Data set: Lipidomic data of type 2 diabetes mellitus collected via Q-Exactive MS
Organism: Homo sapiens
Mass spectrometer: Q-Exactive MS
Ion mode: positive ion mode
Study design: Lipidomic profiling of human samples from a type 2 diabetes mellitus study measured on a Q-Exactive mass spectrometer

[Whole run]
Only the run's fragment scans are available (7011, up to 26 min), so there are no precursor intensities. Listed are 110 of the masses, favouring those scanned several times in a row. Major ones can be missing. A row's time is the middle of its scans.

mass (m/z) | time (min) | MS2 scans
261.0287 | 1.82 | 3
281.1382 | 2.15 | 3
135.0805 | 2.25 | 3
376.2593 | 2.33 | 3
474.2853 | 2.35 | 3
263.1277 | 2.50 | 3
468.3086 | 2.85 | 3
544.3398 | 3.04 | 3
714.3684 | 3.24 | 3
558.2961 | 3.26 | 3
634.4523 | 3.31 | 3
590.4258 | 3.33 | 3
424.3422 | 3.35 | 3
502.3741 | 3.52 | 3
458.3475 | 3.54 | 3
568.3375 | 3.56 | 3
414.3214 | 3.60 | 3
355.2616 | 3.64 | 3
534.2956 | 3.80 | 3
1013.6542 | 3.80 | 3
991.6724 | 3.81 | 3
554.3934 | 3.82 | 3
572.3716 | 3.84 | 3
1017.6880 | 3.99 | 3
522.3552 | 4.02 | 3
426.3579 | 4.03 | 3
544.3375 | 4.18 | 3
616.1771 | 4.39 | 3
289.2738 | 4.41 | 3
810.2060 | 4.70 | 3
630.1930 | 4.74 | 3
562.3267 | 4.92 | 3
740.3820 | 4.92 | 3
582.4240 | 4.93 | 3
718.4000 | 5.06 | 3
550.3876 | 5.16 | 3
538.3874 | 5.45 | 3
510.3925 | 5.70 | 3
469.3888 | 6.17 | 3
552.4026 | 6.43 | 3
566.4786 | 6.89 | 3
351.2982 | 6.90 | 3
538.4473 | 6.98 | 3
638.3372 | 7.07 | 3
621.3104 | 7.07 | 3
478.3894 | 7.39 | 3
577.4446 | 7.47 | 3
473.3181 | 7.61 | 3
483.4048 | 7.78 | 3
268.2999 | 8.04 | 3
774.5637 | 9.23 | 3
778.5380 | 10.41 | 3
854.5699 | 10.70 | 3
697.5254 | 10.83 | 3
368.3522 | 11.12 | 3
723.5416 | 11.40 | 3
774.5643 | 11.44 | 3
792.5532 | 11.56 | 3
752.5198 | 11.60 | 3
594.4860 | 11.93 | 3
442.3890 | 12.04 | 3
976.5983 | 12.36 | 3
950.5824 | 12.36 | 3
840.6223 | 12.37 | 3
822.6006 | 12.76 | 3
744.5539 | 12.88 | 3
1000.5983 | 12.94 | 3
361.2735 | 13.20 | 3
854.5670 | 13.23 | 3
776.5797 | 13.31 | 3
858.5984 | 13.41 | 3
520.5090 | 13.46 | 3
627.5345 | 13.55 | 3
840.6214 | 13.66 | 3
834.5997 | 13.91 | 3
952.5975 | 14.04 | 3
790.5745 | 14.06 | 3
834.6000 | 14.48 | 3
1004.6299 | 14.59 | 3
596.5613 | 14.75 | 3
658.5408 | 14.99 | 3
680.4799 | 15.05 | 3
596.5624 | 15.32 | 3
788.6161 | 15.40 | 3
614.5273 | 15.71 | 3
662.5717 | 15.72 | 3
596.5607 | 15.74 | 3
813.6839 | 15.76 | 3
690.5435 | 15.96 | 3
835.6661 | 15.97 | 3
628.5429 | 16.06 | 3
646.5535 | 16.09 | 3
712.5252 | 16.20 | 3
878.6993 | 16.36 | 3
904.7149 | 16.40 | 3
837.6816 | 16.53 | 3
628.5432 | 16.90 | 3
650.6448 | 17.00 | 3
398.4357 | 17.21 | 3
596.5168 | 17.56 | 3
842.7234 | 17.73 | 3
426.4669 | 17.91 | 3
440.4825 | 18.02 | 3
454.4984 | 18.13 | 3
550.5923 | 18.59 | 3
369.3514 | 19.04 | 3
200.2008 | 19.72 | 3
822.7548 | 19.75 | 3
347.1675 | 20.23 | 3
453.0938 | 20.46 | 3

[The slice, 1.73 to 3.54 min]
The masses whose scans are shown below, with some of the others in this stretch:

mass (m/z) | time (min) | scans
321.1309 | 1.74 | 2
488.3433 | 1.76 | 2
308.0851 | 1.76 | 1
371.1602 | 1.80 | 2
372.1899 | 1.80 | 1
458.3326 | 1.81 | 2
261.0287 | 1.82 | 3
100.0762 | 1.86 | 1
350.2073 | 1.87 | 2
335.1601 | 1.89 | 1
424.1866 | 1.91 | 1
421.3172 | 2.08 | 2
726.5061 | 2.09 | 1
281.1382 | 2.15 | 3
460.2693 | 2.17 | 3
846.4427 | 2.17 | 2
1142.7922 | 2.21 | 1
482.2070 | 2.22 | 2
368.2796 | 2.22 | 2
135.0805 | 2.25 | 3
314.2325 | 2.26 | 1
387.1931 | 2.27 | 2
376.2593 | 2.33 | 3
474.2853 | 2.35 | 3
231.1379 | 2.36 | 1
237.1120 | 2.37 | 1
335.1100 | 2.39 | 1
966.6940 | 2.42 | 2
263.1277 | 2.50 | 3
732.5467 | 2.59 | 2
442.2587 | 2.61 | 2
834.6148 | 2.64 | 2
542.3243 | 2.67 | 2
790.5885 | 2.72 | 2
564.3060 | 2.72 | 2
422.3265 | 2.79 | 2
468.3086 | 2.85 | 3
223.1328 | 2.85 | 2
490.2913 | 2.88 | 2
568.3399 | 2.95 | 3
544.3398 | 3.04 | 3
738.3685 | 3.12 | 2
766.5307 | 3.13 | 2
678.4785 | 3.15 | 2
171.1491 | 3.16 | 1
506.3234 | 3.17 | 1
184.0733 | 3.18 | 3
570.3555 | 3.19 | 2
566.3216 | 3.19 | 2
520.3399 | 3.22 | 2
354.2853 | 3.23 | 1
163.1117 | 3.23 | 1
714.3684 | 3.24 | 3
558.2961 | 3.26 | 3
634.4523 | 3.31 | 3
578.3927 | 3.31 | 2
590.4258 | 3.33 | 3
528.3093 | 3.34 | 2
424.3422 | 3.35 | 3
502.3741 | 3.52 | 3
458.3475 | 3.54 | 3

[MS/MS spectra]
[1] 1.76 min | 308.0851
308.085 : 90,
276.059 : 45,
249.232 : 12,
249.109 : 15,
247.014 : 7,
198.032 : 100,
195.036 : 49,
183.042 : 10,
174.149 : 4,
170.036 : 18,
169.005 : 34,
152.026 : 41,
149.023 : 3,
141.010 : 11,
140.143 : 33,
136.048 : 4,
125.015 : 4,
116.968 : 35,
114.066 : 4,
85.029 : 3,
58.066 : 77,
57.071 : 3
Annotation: Neutral losses: CH4O to 276.059.

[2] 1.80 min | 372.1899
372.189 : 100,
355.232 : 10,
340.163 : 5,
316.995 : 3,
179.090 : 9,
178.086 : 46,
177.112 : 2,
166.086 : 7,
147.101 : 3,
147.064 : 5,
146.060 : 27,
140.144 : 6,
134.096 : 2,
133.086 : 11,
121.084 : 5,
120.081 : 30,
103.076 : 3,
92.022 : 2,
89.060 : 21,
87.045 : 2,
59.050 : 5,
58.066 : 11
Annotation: Ion formula C18H27N3NaO4+; adduct and structure open. This ion alone may not settle the call. Estimated probability 0.92.
Peaks:
- 372.189: precursor
- 340.163: C17H23N3NaO3+ (CH4O lost)
- 178.086: C10H12NO2+
- 166.086: C9H12NO2+
- 146.060: C9H8NO+
- 140.144: C9H18N+
- 134.096: C9H12N+
- 120.081: C8H10N+
- 103.076: C5H11O2+
- 87.045: C4H7O2+
- 59.050: C3H7O+
- 58.066: C3H8N+

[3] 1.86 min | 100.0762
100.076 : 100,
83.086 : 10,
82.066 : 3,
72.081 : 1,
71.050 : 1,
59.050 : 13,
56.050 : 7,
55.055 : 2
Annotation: Ion formula C5H10NO+; adduct and structure open. Estimated probability 1.00.
Peaks:
- 100.076: precursor
- 82.066: C5H8N+ (H2O lost)
- 72.081: C4H10N+ (CO lost)
- 71.050: C4H7O+ (CH3N lost)
- 59.050: C3H7O+ (C2H3N lost)
- 56.050: C3H6N+ (C2H4O lost)
- 55.055: C4H7+ (CH3NO lost)

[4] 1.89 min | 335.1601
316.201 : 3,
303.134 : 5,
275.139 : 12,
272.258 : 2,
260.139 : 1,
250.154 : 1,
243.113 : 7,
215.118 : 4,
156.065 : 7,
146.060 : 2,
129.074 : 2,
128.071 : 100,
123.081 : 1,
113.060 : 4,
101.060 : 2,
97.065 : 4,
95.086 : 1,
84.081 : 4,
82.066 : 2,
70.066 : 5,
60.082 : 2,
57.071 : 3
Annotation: Likely formula C17H22N2O5 ([M+H]+, ion C17H23N2O5+). Estimated probability 0.97. Class: Carboxylic acids and derivatives.
Chance of each structure for C17H22N2O5 [M+H]+:
- 0.32 COC(=O)C(Cc1ccccc1)NC(=O)N1CCCC1C(=O)OC
- 0.68 not listed
Peaks:
- 215.118: C13H15N2O+
- 156.065: C7H10NO3+
- 128.071: C6H10NO2+
- 70.066: C4H8N+

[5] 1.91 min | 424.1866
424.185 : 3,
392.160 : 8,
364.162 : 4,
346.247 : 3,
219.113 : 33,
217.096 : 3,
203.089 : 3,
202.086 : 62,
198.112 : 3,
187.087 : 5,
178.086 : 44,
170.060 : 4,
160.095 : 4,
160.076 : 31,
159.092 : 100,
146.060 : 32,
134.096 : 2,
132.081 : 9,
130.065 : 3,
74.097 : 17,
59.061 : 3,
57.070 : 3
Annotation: Likely formula C23H25N3O5 ([M+H]+, ion C23H26N3O5+). Estimated probability 1.00. Class: Carboxylic acids and derivatives.
Chance of each structure for C23H25N3O5 [M+H]+:
- 0.18 COC(=O)NC(Cc1ccccc1)C(=O)NC(Cc1c[nH]c2ccccc12)C(=O)OC (in silico)
- 0.82 not listed
Peaks:
- 424.185: precursor
- 202.086: C12H12NO2+
- 187.087: C11H11N2O+
- 178.086: C10H12NO2+
- 160.076: C10H10NO+
- 159.092: C10H11N2+
- 146.060: C9H8NO+
- 132.081: C9H10N+
- 74.097: C4H12N+

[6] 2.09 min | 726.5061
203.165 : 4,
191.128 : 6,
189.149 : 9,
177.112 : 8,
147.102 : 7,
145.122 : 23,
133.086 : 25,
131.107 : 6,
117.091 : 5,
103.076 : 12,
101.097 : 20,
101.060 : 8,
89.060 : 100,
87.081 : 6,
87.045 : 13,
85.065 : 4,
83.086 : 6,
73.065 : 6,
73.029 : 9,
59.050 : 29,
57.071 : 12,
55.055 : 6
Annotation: Candidate ion formulas, none certain: C40H73NO8P+ 0.59. If right, neutral C40H72NO8P, [M+H]+. Under C40H73NO8P+: fragments: 203.165 C11H23O3+, 191.128 C9H19O4+, 189.149 C10H21O3+, 147.102 C7H15O3+, 145.122 C8H17O2+, 131.107 C7H15O2+, 117.091 C6H13O2+, 103.076 C5H11O2+, 101.097 C6H13O+, 101.060 C5H9O2+, 87.081 C5H11O+, 87.045 C4H7O2+, 85.065 C5H9O+, 83.086 C6H11+, 73.065 C4H9O+, 73.029 C3H5O2+, 59.050 C3H7O+, 57.071 C4H9+, 55.055 C4H7+.

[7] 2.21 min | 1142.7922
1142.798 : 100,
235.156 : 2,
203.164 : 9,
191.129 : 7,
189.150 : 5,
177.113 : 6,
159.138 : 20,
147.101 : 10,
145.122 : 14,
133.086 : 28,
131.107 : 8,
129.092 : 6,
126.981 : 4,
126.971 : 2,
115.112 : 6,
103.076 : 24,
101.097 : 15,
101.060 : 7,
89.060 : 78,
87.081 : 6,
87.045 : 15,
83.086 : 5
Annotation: Fragments with one fitting formula: 159.138 C9H19O2+, 145.122 C8H17O2+, 133.086 C6H13O3+, 131.107 C7H15O2+, 129.092 C7H13O2+, 115.112 C7H15O+, 103.076 C5H11O2+, 101.097 C6H13O+, 101.060 C5H9O2+, 89.060 C4H9O2+, 87.081 C5H11O+, 87.045 C4H7O2+, 83.086 C6H11+.

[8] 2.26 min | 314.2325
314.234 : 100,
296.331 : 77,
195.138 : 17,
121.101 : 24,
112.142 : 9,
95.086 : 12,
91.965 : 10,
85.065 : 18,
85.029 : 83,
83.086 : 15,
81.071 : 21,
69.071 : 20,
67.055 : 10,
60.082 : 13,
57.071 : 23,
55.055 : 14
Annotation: Ion formula C17H32NO4+; adduct and structure open. Estimated probability 0.94. Class: Fatty Acyls.
Peaks:
- 314.234: precursor
- 121.101: C9H13+
- 95.086: C7H11+
- 85.065: C5H9O+
- 85.029: C4H5O2+
- 83.086: C6H11+
- 81.071: C6H9+
- 69.071: C5H9+
- 67.055: C5H7+
- 60.082: C3H10N+
- 57.071: C4H9+
- 55.055: C4H7+

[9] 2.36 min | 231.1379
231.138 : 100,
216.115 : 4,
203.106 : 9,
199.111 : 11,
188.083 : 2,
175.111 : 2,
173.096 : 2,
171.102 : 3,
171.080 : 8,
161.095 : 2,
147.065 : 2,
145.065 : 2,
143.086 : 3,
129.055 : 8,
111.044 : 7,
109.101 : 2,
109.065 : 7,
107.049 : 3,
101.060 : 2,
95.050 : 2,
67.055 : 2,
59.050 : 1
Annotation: Ion formula C15H19O2+; adduct and structure open. Estimated probability 0.98.
Peaks:
- 231.138: precursor
- 216.115: C14H16O2+•
- 199.111: C14H15O+ (CH4O lost)
- 173.096: C12H13O+ (C3H6O lost)
- 171.080: C12H11O+ (C3H8O lost)
- 145.065: C10H9O+ (C5H10O lost)
- 143.086: C11H11+ (C4H8O2 lost)
- 111.044: C6H7O2+
- 109.101: C8H13+
- 109.065: C7H9O+
- 107.049: C7H7O+
- 101.060: C5H9O2+
- 95.050: C6H7O+
- 67.055: C5H7+
- 59.050: C3H7O+

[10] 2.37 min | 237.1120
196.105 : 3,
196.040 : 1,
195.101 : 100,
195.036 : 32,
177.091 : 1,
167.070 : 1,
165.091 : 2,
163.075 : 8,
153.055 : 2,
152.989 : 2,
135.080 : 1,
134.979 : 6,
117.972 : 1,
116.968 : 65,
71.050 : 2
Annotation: Ion formula C13H17O4+; adduct and structure open. Estimated probability 0.94.
Peaks:
- 195.101: C11H15O3+ (C2H2O lost)
- 163.075: C10H11O2+ (C3H6O2 lost)

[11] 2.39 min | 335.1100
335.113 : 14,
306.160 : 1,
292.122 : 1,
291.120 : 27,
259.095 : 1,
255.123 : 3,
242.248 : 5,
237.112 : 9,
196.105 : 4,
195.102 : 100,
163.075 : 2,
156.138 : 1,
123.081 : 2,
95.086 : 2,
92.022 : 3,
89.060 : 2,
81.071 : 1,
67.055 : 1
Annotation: Likely formula C15H20O7 ([M+Na]+, ion C15H20NaO7+). Estimated probability 0.93.
Peaks:
- 335.113: precursor
- 237.112: C11H18NaO4+ (C4H2O3 lost)
- 195.102: C11H15O3+

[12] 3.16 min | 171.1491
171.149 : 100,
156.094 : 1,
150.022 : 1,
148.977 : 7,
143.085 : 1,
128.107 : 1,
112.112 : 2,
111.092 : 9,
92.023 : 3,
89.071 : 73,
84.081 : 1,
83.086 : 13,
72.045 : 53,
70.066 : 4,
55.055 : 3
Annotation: Likely formula C9H18N2O ([M+H]+, ion C9H19N2O+). Estimated probability 0.92.
Chance of each structure for C9H18N2O [M+H]+:
- 0.28 3-Cyclohexyl-1,1-dimethylurea, CN(C)C(=O)NC1CCCCC1
- 0.72 not listed
Peaks:
- 171.149: precursor
- 111.092: C6H11N2+ (C3H8O lost)
- 89.071: C3H9N2O+ (C6H10 lost)
- 83.086: C6H11+ (C3H8N2O lost)
- 72.045: C3H6NO+ (C6H13N lost)
- 70.066: C4H8N+

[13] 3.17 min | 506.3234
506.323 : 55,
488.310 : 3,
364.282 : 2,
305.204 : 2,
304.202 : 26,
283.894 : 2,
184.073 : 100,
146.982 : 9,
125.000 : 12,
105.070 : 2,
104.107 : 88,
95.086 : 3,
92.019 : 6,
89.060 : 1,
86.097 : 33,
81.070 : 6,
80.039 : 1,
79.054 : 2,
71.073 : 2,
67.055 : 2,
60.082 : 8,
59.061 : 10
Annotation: Likely formula C25H48NO7P ([M+H]+, ion C25H49NO7P+). Estimated probability 0.96.
Peaks:
- 506.323: precursor
- 184.073: C5H15NO4P+
- 125.000: C2H6O4P+
- 104.107: C5H14NO+
- 86.097: C5H12N+
- 81.070: C6H9+
- 60.082: C3H10N+

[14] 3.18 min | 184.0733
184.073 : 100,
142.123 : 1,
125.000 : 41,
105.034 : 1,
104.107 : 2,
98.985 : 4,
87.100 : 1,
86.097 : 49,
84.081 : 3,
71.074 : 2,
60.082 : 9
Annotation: Ion formula C5H15NO4P+; adduct and structure open. Estimated probability 1.00.
Peaks:
- 184.073: precursor
- 125.000: C2H6O4P+ (C3H9N lost)
- 98.985: H4O4P+ (C5H11N lost)
- 86.097: C5H12N+ (H3PO4 lost)
- 84.081: C5H10N+
- 60.082: C3H10N+

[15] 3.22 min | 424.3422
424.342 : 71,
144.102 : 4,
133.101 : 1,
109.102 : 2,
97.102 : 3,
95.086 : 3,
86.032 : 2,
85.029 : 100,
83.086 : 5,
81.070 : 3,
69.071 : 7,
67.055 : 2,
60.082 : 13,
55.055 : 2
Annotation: Ion formula C25H46NO4+; adduct and structure open. Estimated probability 1.00. Class: Fatty Acyls.
Peaks:
- 424.342: precursor
- 85.029: C4H5O2+
- 83.086: C6H11+
- 69.071: C5H9+
- 60.082: C3H10N+

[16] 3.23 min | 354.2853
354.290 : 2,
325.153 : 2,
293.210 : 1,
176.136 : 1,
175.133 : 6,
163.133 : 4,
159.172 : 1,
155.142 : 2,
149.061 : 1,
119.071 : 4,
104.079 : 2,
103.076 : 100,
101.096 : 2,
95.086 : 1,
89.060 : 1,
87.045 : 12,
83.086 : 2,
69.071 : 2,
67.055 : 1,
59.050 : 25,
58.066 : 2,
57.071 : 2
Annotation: Likely formula C17H36O6 ([M+NH4]+, ion C17H40NO6+). Estimated probability 0.94. Class: Organooxygen compounds.
Chance of each structure for C17H36O6 [M+NH4]+:
- 0.42 CCCCOCCOCCOCOCCOCCOCCCC
- 0.58 not listed
Peaks:
- 354.290: precursor
- 175.133: C9H19O3+
- 103.076: C5H11O2+
- 87.045: C4H7O2+
- 59.050: C3H7O+

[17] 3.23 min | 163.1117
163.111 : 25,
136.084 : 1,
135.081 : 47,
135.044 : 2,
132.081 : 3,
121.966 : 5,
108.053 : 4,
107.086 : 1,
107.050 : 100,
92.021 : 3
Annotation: Ion formula C11H15O+; adduct and structure open. Estimated probability 1.00.
Peaks:
- 163.111: precursor
- 135.081: C9H11O+ (C2H4 lost)
- 107.050: C7H7O+ (C4H8 lost)

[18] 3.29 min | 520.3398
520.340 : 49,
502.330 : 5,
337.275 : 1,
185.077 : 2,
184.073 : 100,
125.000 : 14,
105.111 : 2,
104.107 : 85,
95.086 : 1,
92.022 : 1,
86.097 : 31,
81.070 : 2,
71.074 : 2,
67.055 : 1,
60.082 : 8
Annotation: lysophosphatidylcholine; LPC 18:2; C26H50NO7P; [M+H]+. The chain is known only by its carbons and double bonds.
Peaks:
- 520.340: precursor
- 502.330: C26H49NO6P+ (H2O lost)
- 184.073: C5H15NO4P+
- 125.000: C2H6O4P+
- 104.107: C5H14NO+
- 86.097: C5H12N+
- 60.082: C3H10N+

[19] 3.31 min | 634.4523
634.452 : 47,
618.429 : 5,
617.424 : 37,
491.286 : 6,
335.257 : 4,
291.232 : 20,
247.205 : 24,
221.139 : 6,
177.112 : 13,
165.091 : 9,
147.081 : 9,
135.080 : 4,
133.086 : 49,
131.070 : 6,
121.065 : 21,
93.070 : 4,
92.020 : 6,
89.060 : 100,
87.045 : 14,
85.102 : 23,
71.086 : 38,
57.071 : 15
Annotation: Putatively Nonoxynol-9 (C33H60O10, [M+NH4]+): C(O)COCCOCCOCCOCCOCCOCCOCCOCCOc1ccc(CCCCCCCCC)cc1.
Peaks:
- 634.452: precursor
- 491.286: C24H43O10+ from *c1ccc(OCCOCCOCCOCCOCCOCCOCCOCCOCCO)cc1
- 221.139: C10H21O5+ from *CCOCCOCCOCCOCCO
- 177.112: C8H17O4+ from *CCOCCOCCOCCO
- 165.091: C10H13O2+
- 147.081: C10H11O+
- 135.080: C9H11O+
- 133.086: C6H13O3+ from *CCOCCOCCO
- 131.070: C6H11O3+
- 121.065: C8H9O+
- 93.070: C7H9+
- 89.060: C4H9O2+ from *CCOCCO
- 87.045: C4H7O2+
- 85.102: C6H13+ from *CCCCCC
- 71.086: C5H11+ from *CCCCC
- 57.071: C4H9+ from *CCCC

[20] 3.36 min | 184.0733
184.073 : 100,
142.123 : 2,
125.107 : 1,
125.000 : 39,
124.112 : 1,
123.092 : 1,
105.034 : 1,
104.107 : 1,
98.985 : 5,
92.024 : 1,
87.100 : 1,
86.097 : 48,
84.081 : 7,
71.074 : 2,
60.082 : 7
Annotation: Ion formula C5H15NO4P+; adduct and structure open. Estimated probability 1.00.
Peaks:
- 184.073: precursor
- 125.000: C2H6O4P+ (C3H9N lost)
- 98.985: H4O4P+ (C5H11N lost)
- 86.097: C5H12N+ (H3PO4 lost)
- 84.081: C5H10N+
- 60.082: C3H10N+

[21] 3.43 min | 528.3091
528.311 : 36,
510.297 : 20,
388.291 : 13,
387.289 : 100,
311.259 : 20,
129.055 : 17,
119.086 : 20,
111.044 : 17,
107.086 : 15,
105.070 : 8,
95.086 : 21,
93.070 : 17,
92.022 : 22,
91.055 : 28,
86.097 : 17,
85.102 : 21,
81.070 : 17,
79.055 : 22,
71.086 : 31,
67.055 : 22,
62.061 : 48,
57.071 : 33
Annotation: lysophosphatidylethanolamine; LPE 22:5; C27H46NO7P; [M+H]+. Double-bond position and branching are not determined.
Peaks:
- 528.311: precursor
- 311.259: C19H35O3+
- 129.055: C6H9O3+
- 119.086: C9H11+
- 111.044: C6H7O2+
- 107.086: C8H11+
- 105.070: C8H9+
- 95.086: C7H11+
- 93.070: C7H9+
- 91.055: C7H7+
- 85.102: C6H13+
- 81.070: C6H9+
- 79.055: C6H7+
- 71.086: C5H11+
- 67.055: C5H7+
- 62.061: C2H8NO+
- 57.071: C4H9+

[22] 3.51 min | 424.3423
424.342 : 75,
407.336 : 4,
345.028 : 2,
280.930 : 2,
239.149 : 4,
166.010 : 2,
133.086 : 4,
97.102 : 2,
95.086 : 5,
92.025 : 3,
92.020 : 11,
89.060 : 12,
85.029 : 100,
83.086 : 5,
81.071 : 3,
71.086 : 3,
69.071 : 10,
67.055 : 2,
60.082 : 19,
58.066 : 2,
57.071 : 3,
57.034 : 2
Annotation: Ion formula C25H46NO4+; adduct and structure open. Estimated probability 1.00. Class: Fatty Acyls.
Peaks:
- 424.342: precursor
- 95.086: C7H11+
- 85.029: C4H5O2+
- 83.086: C6H11+
- 69.071: C5H9+
- 60.082: C3H10N+

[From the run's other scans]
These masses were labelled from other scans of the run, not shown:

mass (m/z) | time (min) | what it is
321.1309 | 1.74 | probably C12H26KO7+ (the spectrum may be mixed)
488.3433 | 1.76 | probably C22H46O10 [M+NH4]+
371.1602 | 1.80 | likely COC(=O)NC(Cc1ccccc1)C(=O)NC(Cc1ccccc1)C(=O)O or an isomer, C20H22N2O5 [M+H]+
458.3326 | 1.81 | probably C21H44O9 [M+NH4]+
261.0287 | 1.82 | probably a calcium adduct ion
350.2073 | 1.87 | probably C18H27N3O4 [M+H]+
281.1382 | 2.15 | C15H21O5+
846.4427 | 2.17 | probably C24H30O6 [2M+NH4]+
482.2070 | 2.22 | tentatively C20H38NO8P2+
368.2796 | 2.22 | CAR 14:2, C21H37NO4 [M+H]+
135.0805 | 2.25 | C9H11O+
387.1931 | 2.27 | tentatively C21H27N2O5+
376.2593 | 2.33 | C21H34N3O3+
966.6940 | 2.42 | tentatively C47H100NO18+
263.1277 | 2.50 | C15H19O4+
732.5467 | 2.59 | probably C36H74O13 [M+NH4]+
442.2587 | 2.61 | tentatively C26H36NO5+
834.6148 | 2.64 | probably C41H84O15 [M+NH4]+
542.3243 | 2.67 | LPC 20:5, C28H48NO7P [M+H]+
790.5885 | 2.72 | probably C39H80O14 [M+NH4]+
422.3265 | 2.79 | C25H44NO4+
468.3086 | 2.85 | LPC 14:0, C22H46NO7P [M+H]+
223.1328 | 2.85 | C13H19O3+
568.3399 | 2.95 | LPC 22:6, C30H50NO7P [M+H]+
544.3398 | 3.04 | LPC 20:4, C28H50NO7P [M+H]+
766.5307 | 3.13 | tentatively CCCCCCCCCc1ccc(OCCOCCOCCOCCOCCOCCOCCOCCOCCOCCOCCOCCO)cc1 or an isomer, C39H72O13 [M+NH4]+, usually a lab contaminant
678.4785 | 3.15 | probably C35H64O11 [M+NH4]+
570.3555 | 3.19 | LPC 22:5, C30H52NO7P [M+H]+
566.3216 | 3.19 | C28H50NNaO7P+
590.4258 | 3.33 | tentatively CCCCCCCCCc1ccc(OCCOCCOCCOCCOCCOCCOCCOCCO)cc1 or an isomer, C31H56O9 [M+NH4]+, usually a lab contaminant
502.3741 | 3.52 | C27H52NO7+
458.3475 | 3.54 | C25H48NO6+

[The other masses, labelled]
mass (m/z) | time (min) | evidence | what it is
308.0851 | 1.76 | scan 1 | no label
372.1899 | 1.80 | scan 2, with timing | probably [M+Na]+ of the molecule that gives 350.2073 (C18H27N3O4)
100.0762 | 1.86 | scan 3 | C5H10NO+
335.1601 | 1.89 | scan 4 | probably C17H22N2O5 [M+H]+
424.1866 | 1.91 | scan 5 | probably C23H25N3O5 [M+H]+
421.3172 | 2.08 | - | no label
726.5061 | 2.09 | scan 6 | no label
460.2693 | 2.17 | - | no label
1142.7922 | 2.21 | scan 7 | no label
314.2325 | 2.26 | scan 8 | C17H32NO4+
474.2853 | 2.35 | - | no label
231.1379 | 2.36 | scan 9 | C15H19O2+
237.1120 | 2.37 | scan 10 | C13H17O4+
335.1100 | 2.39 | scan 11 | probably C15H20O7 [M+Na]+
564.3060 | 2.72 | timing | probably [M+Na]+ of the molecule that gives 542.3243 (LPC 20:5)
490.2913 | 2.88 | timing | probably [M+Na]+ of the molecule that gives 468.3086 (LPC 14:0)
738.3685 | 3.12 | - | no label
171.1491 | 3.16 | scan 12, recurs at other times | probably C9H18N2O [M+H]+ (perhaps background, or a peak's tail)
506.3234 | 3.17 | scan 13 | probably C25H48NO7P [M+H]+
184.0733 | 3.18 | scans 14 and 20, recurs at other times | C5H15NO4P+ (perhaps background, or a peak's tail)
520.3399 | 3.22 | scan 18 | LPC 18:2, C26H50NO7P [M+H]+
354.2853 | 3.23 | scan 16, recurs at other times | probably C17H36O6 [M+NH4]+ (perhaps background, or a peak's tail)
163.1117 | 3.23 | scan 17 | C11H15O+
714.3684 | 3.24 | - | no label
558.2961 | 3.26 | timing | probably [M+K]+ of the molecule that gives 520.3399 (LPC 18:2)
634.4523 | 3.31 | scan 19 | putatively Nonoxynol-9, C33H60O10 [M+NH4]+, usually a lab contaminant
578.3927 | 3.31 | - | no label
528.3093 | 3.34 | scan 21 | LPE 22:5, C27H46NO7P [M+H]+
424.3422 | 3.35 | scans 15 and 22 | C25H46NO4+

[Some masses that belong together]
- At 1.87 min, 2 masses probably come from one molecule, C18H27N3O4: 350.2073 [M+H]+ and 372.1899 [M+Na]+.
- At 2.67 min, 2 masses probably come from one molecule, LPC 20:5 (C28H48NO7P): 542.3243 [M+H]+ and 564.3060 [M+Na]+.
- At 2.85 min, 2 masses probably come from one molecule, LPC 14:0 (C22H46NO7P): 468.3086 [M+H]+ and 490.2913 [M+Na]+.
- At 3.22 min, 2 masses probably come from one molecule, LPC 18:2 (C26H50NO7P): 520.3399 [M+H]+ and 558.2961 [M+K]+.